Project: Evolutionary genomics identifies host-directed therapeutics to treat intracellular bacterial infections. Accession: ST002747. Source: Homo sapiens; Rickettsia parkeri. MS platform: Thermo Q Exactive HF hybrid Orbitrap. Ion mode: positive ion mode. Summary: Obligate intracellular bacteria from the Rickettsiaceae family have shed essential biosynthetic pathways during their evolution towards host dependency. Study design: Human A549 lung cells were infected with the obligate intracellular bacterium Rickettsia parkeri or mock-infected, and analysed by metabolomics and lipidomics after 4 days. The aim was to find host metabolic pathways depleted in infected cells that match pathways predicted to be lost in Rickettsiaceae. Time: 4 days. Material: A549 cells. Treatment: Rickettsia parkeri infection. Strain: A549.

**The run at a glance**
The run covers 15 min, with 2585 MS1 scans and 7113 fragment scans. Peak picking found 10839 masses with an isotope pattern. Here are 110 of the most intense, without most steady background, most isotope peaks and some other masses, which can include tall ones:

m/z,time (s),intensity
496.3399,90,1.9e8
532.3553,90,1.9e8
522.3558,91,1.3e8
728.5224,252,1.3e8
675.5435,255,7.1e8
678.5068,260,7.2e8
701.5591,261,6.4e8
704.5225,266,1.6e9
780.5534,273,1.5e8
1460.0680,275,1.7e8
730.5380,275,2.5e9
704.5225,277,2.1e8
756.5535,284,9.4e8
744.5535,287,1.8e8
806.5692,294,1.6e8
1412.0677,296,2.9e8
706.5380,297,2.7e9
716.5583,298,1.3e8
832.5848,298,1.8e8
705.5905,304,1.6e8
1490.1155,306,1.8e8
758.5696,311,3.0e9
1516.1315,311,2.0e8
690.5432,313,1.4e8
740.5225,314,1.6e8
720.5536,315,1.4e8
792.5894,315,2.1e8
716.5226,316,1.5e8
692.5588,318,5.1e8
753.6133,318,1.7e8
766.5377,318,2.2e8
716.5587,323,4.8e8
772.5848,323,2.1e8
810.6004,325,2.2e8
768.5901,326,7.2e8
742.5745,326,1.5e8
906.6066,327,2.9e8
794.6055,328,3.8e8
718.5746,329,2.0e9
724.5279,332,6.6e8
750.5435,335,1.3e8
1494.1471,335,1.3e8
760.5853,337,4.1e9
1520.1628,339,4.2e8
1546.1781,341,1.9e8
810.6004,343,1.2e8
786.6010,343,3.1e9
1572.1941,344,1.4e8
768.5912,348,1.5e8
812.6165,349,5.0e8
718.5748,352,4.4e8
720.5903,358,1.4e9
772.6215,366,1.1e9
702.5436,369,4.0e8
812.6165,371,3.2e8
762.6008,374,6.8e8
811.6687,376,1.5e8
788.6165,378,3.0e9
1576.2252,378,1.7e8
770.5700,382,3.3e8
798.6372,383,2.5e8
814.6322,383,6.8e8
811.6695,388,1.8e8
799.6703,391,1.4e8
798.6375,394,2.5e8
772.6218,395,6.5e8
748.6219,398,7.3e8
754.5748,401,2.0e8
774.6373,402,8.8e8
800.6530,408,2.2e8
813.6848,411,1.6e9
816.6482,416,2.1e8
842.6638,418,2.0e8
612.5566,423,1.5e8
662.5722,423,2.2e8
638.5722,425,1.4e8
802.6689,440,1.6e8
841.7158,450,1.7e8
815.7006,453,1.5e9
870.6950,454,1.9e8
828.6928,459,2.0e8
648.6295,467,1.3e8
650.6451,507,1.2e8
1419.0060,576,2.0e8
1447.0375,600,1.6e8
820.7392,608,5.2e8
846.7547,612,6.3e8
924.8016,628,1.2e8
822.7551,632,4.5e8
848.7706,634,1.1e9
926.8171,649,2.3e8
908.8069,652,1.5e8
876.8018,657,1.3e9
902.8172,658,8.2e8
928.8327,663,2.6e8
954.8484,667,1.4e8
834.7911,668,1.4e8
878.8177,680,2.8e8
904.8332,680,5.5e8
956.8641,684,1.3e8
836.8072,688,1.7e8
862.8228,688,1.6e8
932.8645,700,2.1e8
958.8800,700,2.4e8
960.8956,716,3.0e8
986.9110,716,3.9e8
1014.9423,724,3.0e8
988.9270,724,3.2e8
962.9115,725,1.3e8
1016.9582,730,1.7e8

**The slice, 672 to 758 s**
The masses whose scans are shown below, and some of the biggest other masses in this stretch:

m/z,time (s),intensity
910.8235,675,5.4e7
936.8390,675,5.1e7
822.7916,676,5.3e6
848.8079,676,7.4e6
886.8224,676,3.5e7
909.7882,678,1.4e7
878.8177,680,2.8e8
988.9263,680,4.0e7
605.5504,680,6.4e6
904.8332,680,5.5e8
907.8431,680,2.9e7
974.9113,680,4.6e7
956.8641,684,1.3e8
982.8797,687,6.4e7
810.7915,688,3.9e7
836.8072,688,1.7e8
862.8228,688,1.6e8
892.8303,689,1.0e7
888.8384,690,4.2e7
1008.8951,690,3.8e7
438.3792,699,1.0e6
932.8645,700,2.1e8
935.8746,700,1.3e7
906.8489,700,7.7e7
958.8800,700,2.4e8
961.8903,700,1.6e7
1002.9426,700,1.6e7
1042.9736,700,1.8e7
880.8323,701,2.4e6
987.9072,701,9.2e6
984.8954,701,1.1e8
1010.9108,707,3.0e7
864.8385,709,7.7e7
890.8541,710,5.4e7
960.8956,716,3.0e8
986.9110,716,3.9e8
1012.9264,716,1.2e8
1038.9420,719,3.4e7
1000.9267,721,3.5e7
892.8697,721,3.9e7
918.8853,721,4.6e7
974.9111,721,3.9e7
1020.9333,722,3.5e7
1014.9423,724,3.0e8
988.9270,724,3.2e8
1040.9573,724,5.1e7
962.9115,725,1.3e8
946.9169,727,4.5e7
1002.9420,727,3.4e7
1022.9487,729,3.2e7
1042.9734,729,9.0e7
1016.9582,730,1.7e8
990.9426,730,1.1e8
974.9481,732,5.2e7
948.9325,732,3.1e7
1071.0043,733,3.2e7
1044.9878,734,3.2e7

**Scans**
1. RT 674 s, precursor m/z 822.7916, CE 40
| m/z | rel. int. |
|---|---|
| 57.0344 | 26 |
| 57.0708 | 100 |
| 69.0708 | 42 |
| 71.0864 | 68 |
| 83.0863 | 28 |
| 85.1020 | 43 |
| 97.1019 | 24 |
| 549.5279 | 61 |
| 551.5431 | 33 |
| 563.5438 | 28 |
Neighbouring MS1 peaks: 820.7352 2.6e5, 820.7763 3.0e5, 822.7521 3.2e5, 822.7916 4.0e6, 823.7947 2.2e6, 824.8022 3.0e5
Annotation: Tentative composition C52H104NO5+.
Peak assignments: 57.0344 C3H5O+; 57.0708 C4H9+; 69.0708 C5H9+; 71.0864 C5H11+; 83.0863 C6H11+; 85.1020 C6H13+; 97.1019 C7H13+; 549.5279 C36H69O3+; 551.5431 C36H71O3+; 563.5438 C37H71O3+

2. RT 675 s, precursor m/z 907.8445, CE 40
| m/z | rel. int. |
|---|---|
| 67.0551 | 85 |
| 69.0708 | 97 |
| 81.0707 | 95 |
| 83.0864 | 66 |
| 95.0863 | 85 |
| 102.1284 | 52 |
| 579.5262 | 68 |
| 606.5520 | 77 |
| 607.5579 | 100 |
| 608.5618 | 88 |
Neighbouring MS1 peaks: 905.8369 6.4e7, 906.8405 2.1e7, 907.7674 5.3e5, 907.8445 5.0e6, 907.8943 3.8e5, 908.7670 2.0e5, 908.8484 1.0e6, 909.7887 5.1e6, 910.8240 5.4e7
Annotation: Ion formula C56H111N2O6+; adduct and structure open. Another ion of the same compound would help confirm this.
Peak assignments: 67.0551 C5H7+; 69.0708 C5H9+; 81.0707 C6H9+; 83.0864 C6H11+; 95.0863 C7H11+; 102.1284 C6H16N+

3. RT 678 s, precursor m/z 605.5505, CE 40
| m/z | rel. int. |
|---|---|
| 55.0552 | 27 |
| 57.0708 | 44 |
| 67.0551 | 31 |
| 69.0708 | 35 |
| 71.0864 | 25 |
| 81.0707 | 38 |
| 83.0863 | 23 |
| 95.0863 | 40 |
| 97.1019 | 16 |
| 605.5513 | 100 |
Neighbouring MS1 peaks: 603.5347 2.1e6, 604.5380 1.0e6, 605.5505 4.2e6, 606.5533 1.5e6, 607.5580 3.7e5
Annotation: Ion formula C39H73O4+; adduct and structure open.
Peak assignments: 55.0552 C4H7+; 57.0708 C4H9+; 67.0551 C5H7+; 69.0708 C5H9+; 71.0864 C5H11+; 81.0707 C6H9+; 83.0863 C6H11+; 95.0863 C7H11+; 97.1019 C7H13+; 605.5513 precursor

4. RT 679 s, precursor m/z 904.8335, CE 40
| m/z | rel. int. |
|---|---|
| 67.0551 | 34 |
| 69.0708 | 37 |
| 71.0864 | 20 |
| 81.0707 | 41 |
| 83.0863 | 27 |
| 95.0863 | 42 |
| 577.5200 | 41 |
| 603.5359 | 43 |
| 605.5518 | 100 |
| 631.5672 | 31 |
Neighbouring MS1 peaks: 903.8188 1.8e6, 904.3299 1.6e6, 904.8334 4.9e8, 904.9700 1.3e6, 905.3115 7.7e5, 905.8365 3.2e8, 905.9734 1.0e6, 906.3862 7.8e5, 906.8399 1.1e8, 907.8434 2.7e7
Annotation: Level 3: TG 54:2 | C57H106O6 | [M+NH4]+. Sum composition; the individual chains are not resolved.
Peak assignments: 67.0551 C5H7+; 69.0708 C5H9+; 71.0864 C5H11+; 81.0707 C6H9+; 83.0863 C6H11+; 95.0863 C7H11+

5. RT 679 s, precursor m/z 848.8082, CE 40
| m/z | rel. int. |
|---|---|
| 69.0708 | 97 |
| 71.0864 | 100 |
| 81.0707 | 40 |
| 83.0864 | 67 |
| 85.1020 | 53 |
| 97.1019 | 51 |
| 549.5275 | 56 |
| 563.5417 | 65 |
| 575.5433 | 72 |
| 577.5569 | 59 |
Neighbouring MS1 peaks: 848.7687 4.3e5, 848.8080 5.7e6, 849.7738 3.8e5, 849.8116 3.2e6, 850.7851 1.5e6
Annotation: Tentative composition C54H106NO5+.
Peak assignments: 69.0708 C5H9+; 71.0864 C5H11+; 81.0707 C6H9+; 83.0864 C6H11+; 85.1020 C6H13+; 97.1019 C7H13+; 549.5275 C36H69O3+; 563.5417 C37H71O3+; 575.5433 C38H71O3+

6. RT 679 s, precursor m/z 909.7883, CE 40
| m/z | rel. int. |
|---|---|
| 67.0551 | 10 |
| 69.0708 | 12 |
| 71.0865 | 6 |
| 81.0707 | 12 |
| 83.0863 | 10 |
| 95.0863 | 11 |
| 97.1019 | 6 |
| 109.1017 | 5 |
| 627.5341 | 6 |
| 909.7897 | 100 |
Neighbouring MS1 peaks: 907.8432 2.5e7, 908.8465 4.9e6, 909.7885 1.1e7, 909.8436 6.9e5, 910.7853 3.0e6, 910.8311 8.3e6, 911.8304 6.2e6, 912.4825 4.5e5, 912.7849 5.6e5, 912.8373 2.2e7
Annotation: Appears at about the same time as scan 4, and together they fit one molecule, C57H106O6, as [M+NH4]+ there and [M+Na]+ here. The ion is then C57H106NaO6+.
Peak assignments: 67.0551 C5H7+; 69.0708 C5H9+; 71.0865 C5H11+; 81.0707 C6H9+; 83.0863 C6H11+; 95.0863 C7H11+; 97.1019 C7H13+; 109.1017 C8H13+; 627.5341 C39H72NaO4+; 909.7897 precursor

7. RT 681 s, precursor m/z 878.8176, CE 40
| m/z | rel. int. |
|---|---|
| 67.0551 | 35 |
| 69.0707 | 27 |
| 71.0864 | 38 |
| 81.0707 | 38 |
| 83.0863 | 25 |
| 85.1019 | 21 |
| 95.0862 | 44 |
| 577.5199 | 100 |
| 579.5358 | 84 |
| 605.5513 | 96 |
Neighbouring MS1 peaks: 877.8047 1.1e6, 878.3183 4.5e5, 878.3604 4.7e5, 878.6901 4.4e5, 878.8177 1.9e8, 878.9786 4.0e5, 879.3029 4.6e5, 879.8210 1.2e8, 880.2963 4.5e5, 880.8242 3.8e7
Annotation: triacylglycerol; TG 52:1; C55H104O6; [M+NH4]+.
Peak assignments: 67.0551 C5H7+; 69.0707 C5H9+; 71.0864 C5H11+; 81.0707 C6H9+; 83.0863 C6H11+; 85.1019 C6H13+; 95.0862 C7H11+

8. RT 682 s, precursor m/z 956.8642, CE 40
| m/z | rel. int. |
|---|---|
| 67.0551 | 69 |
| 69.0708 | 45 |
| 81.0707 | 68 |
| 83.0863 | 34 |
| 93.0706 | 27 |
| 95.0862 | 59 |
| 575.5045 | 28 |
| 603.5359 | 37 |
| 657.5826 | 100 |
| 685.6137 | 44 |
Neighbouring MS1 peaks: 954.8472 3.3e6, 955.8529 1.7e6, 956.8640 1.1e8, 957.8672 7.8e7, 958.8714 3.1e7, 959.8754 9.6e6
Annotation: triacylglycerol; TG 58:4; C61H110O6; [M+NH4]+. Only the total of carbons and double bonds is known.
Peak assignments: 67.0551 C5H7+; 69.0708 C5H9+; 81.0707 C6H9+; 83.0863 C6H11+; 93.0706 C7H9+; 95.0862 C7H11+

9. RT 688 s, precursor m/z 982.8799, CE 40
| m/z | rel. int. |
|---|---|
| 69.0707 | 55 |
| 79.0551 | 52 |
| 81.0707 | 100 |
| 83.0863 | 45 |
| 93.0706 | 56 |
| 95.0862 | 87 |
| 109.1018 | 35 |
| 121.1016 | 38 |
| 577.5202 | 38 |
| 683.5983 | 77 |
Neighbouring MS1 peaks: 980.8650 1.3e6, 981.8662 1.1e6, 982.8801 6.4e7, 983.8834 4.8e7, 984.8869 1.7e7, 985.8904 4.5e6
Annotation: Lipid: TG 60:5 (C63H112O6, [M+NH4]+).
Peak assignments: 69.0707 C5H9+; 79.0551 C6H7+; 81.0707 C6H9+; 83.0863 C6H11+; 93.0706 C7H9+; 95.0862 C7H11+; 109.1018 C8H13+; 121.1016 C9H13+

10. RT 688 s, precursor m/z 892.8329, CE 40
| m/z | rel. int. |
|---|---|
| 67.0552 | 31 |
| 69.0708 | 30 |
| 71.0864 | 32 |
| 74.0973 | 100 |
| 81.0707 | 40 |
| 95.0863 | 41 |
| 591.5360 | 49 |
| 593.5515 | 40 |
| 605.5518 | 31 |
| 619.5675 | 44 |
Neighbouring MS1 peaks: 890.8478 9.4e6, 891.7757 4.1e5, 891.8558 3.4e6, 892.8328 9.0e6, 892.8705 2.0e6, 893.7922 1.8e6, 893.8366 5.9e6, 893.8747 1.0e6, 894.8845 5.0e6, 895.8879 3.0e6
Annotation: Ion formula C56H110NO6+; adduct and structure open.
Peak assignments: 67.0552 C5H7+; 69.0708 C5H9+; 71.0864 C5H11+; 81.0707 C6H9+; 95.0863 C7H11+

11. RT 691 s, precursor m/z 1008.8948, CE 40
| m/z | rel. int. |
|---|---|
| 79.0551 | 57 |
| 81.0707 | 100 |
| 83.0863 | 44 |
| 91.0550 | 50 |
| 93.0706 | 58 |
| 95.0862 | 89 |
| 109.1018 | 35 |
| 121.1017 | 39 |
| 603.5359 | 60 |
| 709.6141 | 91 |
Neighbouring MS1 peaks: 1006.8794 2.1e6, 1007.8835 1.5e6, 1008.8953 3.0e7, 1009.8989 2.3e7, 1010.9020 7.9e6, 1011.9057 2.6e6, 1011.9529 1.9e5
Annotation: Ion formula C65H118NO6+; adduct and structure open.
Peak assignments: 79.0551 C6H7+; 81.0707 C6H9+; 83.0863 C6H11+; 91.0550 C7H7+; 93.0706 C7H9+; 95.0862 C7H11+; 109.1018 C8H13+; 121.1017 C9H13+

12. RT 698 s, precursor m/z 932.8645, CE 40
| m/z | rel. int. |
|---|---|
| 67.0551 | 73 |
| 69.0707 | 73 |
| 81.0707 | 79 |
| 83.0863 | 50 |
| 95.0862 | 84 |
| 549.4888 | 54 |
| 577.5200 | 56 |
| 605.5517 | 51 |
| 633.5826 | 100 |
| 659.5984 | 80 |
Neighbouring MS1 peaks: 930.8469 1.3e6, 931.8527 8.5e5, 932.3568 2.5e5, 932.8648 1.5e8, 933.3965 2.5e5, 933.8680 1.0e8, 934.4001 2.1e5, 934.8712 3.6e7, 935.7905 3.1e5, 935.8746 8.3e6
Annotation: [M+NH4]+ of TG 56:2, C59H110O6 (rule-based lipid annotation). Sum composition; the individual chains are not resolved.
Peak assignments: 67.0551 C5H7+; 69.0707 C5H9+; 81.0707 C6H9+; 83.0863 C6H11+; 95.0862 C7H11+

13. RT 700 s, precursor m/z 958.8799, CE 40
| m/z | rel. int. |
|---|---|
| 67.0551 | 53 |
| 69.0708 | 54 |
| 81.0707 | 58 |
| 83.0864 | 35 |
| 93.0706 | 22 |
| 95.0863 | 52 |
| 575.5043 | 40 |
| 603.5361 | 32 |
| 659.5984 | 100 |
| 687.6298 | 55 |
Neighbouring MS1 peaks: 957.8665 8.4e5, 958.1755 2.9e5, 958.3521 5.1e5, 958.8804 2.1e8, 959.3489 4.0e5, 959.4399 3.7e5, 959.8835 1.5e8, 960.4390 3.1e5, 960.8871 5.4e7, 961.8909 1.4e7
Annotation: triacylglycerol; TG 58:3; C61H112O6; [M+NH4]+.
Peak assignments: 67.0551 C5H7+; 69.0708 C5H9+; 81.0707 C6H9+; 83.0864 C6H11+; 93.0706 C7H9+; 95.0863 C7H11+

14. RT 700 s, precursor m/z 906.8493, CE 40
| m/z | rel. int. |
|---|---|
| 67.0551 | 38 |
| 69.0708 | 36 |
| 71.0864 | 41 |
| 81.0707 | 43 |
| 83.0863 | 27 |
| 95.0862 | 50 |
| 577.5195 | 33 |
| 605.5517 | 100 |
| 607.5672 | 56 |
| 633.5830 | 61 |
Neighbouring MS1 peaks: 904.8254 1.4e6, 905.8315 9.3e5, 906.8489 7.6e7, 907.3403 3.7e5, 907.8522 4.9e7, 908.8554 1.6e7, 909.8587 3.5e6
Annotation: Lipid: TG 54:1 (C57H108O6, [M+NH4]+). Only the total of carbons and double bonds is known.
Peak assignments: 67.0551 C5H7+; 69.0708 C5H9+; 71.0864 C5H11+; 81.0707 C6H9+; 83.0863 C6H11+; 95.0862 C7H11+

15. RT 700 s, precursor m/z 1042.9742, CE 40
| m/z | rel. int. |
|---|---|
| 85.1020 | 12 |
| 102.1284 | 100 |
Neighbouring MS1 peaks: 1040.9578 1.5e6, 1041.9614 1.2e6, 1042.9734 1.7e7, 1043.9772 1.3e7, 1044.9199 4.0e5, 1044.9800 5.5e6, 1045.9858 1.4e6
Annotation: Ion formula C67H128NO6+; adduct and structure open.
Peak assignments: 85.1020 C6H13+

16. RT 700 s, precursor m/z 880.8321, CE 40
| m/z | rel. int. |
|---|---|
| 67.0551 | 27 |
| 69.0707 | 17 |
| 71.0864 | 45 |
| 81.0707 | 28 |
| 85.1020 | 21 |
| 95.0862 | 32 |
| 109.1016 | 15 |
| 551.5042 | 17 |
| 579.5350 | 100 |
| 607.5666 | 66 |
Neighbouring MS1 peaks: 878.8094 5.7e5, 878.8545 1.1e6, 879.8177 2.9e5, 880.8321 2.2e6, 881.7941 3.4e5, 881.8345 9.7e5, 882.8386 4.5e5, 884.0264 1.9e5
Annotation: triacylglycerol; TG 52:0; C55H106O6; [M+NH4]+.
Peak assignments: 67.0551 C5H7+; 69.0707 C5H9+; 71.0864 C5H11+; 81.0707 C6H9+; 85.1020 C6H13+; 95.0862 C7H11+; 109.1016 C8H13+

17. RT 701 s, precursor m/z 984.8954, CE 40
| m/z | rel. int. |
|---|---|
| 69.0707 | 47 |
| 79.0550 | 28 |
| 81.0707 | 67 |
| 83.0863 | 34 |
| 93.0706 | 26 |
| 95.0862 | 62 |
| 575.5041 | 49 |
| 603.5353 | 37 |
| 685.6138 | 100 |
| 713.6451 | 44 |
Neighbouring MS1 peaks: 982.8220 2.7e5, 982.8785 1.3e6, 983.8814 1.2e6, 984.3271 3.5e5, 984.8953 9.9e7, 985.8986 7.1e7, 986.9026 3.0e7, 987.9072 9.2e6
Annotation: [M+NH4]+ of TG 60:4, C63H114O6 (rule-based lipid annotation). Sum composition; the individual chains are not resolved.
Peak assignments: 69.0707 C5H9+; 79.0550 C6H7+; 81.0707 C6H9+; 83.0863 C6H11+; 93.0706 C7H9+; 95.0862 C7H11+

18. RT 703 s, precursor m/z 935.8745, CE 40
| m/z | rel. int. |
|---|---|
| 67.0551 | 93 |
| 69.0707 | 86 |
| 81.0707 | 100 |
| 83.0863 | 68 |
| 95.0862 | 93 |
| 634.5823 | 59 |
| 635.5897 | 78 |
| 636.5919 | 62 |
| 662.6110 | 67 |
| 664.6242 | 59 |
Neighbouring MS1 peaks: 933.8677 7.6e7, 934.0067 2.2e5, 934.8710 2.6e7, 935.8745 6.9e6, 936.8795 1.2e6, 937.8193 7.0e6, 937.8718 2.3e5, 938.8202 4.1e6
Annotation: Ion formula C58H115N2O6+; adduct and structure open. Another ion of the same compound would help confirm this.
Peak assignments: 67.0551 C5H7+; 69.0707 C5H9+; 81.0707 C6H9+; 83.0863 C6H11+; 95.0862 C7H11+; 634.5823 C40H76NO4+; 662.6110 C42H80NO4+

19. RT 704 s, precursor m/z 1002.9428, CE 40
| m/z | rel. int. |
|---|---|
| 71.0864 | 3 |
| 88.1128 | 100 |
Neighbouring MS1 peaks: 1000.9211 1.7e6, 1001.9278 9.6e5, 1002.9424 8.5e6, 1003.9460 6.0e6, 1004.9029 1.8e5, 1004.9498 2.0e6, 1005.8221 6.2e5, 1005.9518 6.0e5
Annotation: Ion formula C64H124NO6+; adduct and structure open.

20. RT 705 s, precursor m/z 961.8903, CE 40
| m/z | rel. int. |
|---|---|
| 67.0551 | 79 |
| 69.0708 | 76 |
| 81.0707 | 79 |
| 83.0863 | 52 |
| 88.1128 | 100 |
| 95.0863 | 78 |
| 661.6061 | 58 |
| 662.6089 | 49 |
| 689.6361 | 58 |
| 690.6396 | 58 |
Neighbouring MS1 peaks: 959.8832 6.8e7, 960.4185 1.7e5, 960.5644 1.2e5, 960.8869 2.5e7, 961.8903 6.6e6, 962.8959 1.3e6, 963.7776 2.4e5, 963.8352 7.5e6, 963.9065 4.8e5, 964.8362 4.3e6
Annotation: Ion formula C60H117N2O6+; adduct and structure open. Another ion of the same compound would help confirm this.
Peak assignments: 67.0551 C5H7+; 69.0708 C5H9+; 81.0707 C6H9+; 83.0863 C6H11+; 88.1128 C5H14N+; 95.0863 C7H11+; 661.6061 C42H79NO4+•; 689.6361 C44H83NO4+•

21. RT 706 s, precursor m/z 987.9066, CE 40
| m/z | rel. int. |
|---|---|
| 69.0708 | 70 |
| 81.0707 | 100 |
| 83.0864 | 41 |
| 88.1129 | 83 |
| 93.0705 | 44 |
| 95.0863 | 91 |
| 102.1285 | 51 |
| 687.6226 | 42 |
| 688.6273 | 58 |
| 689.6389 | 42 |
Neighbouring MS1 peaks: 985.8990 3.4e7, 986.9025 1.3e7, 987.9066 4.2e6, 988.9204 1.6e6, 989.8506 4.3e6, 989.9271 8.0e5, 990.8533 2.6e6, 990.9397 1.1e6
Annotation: Ion formula C62H119N2O6+; adduct and structure open. Another ion of the same compound would help confirm this.
Peak assignments: 69.0708 C5H9+; 81.0707 C6H9+; 83.0864 C6H11+; 88.1129 C5H14N+; 93.0705 C7H9+; 95.0863 C7H11+; 102.1285 C6H16N+; 687.6226 C44H81NO4+•; 688.6273 C44H82NO4+

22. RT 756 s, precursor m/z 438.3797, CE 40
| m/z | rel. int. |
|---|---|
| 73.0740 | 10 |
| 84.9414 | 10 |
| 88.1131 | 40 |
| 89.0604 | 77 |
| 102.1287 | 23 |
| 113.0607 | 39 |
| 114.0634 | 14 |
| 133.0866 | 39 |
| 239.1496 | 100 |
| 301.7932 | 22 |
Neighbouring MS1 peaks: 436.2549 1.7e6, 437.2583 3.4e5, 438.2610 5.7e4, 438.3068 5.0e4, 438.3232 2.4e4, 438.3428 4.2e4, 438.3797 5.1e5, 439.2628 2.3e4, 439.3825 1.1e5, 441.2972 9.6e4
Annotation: Ion formula C23H52NO6+; adduct and structure open. A better scan would help confirm this.
Peak assignments: 113.0607 C6H9O2+; 239.1496 C10H23O6+

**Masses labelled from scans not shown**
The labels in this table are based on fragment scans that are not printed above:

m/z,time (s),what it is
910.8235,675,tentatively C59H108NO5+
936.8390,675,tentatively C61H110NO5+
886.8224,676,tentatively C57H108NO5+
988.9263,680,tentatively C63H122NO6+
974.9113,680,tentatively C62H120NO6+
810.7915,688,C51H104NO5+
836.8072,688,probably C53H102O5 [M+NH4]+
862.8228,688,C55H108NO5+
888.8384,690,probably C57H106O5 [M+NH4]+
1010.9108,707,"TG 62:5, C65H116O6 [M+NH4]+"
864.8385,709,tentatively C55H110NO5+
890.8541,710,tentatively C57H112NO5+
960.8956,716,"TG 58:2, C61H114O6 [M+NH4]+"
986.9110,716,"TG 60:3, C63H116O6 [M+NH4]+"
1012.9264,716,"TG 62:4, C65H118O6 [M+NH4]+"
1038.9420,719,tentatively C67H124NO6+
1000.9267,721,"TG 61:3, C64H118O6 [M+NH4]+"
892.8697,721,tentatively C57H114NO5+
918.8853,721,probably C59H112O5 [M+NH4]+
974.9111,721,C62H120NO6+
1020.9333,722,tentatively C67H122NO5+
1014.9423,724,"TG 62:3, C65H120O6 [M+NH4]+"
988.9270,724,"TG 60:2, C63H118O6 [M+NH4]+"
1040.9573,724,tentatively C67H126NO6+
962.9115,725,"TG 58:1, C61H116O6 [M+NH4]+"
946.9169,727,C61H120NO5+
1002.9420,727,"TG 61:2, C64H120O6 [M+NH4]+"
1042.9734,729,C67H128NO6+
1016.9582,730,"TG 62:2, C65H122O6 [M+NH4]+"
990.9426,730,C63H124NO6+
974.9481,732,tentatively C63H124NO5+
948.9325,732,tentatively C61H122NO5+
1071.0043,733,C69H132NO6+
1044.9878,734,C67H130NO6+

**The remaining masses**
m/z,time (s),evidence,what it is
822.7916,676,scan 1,tentatively C52H104NO5+
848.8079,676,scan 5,tentatively C54H106NO5+
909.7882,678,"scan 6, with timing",probably [M+Na]+ of the molecule that gives 904.8332 (TG 54:2)
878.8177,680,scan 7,"TG 52:1, C55H104O6 [M+NH4]+"
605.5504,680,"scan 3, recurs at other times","C39H73O4+ (perhaps background, or a peak's tail)"
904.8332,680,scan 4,"TG 54:2, C57H106O6 [M+NH4]+"
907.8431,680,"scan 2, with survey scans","probably an isotope peak of 904.8332, and not the ion that its scan alone suggests"
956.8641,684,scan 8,"TG 58:4, C61H110O6 [M+NH4]+"
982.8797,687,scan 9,"TG 60:5, C63H112O6 [M+NH4]+"
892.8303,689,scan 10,C56H110NO6+
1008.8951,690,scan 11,C65H118NO6+
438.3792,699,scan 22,probably C23H52NO6+
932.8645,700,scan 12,"TG 56:2, C59H110O6 [M+NH4]+"
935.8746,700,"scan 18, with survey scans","probably an isotope peak of 932.8645, and not the ion that its scan alone suggests"
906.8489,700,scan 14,"TG 54:1, C57H108O6 [M+NH4]+"
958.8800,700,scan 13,"TG 58:3, C61H112O6 [M+NH4]+"
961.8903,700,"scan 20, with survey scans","probably an isotope peak of 958.8800, and not the ion that its scan alone suggests"
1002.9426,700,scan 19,C64H124NO6+
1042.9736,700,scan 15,C67H128NO6+
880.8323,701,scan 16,"TG 52:0, C55H106O6 [M+NH4]+"
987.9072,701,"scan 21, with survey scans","probably an isotope peak of 984.8954, and not the ion that its scan alone suggests"
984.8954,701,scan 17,"TG 60:4, C63H114O6 [M+NH4]+"
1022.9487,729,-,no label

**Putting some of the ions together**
- At 680 s, 2 masses probably come from one molecule, TG 54:2 (C57H106O6): 904.8332 [M+NH4]+ and 909.7882 [M+Na]+.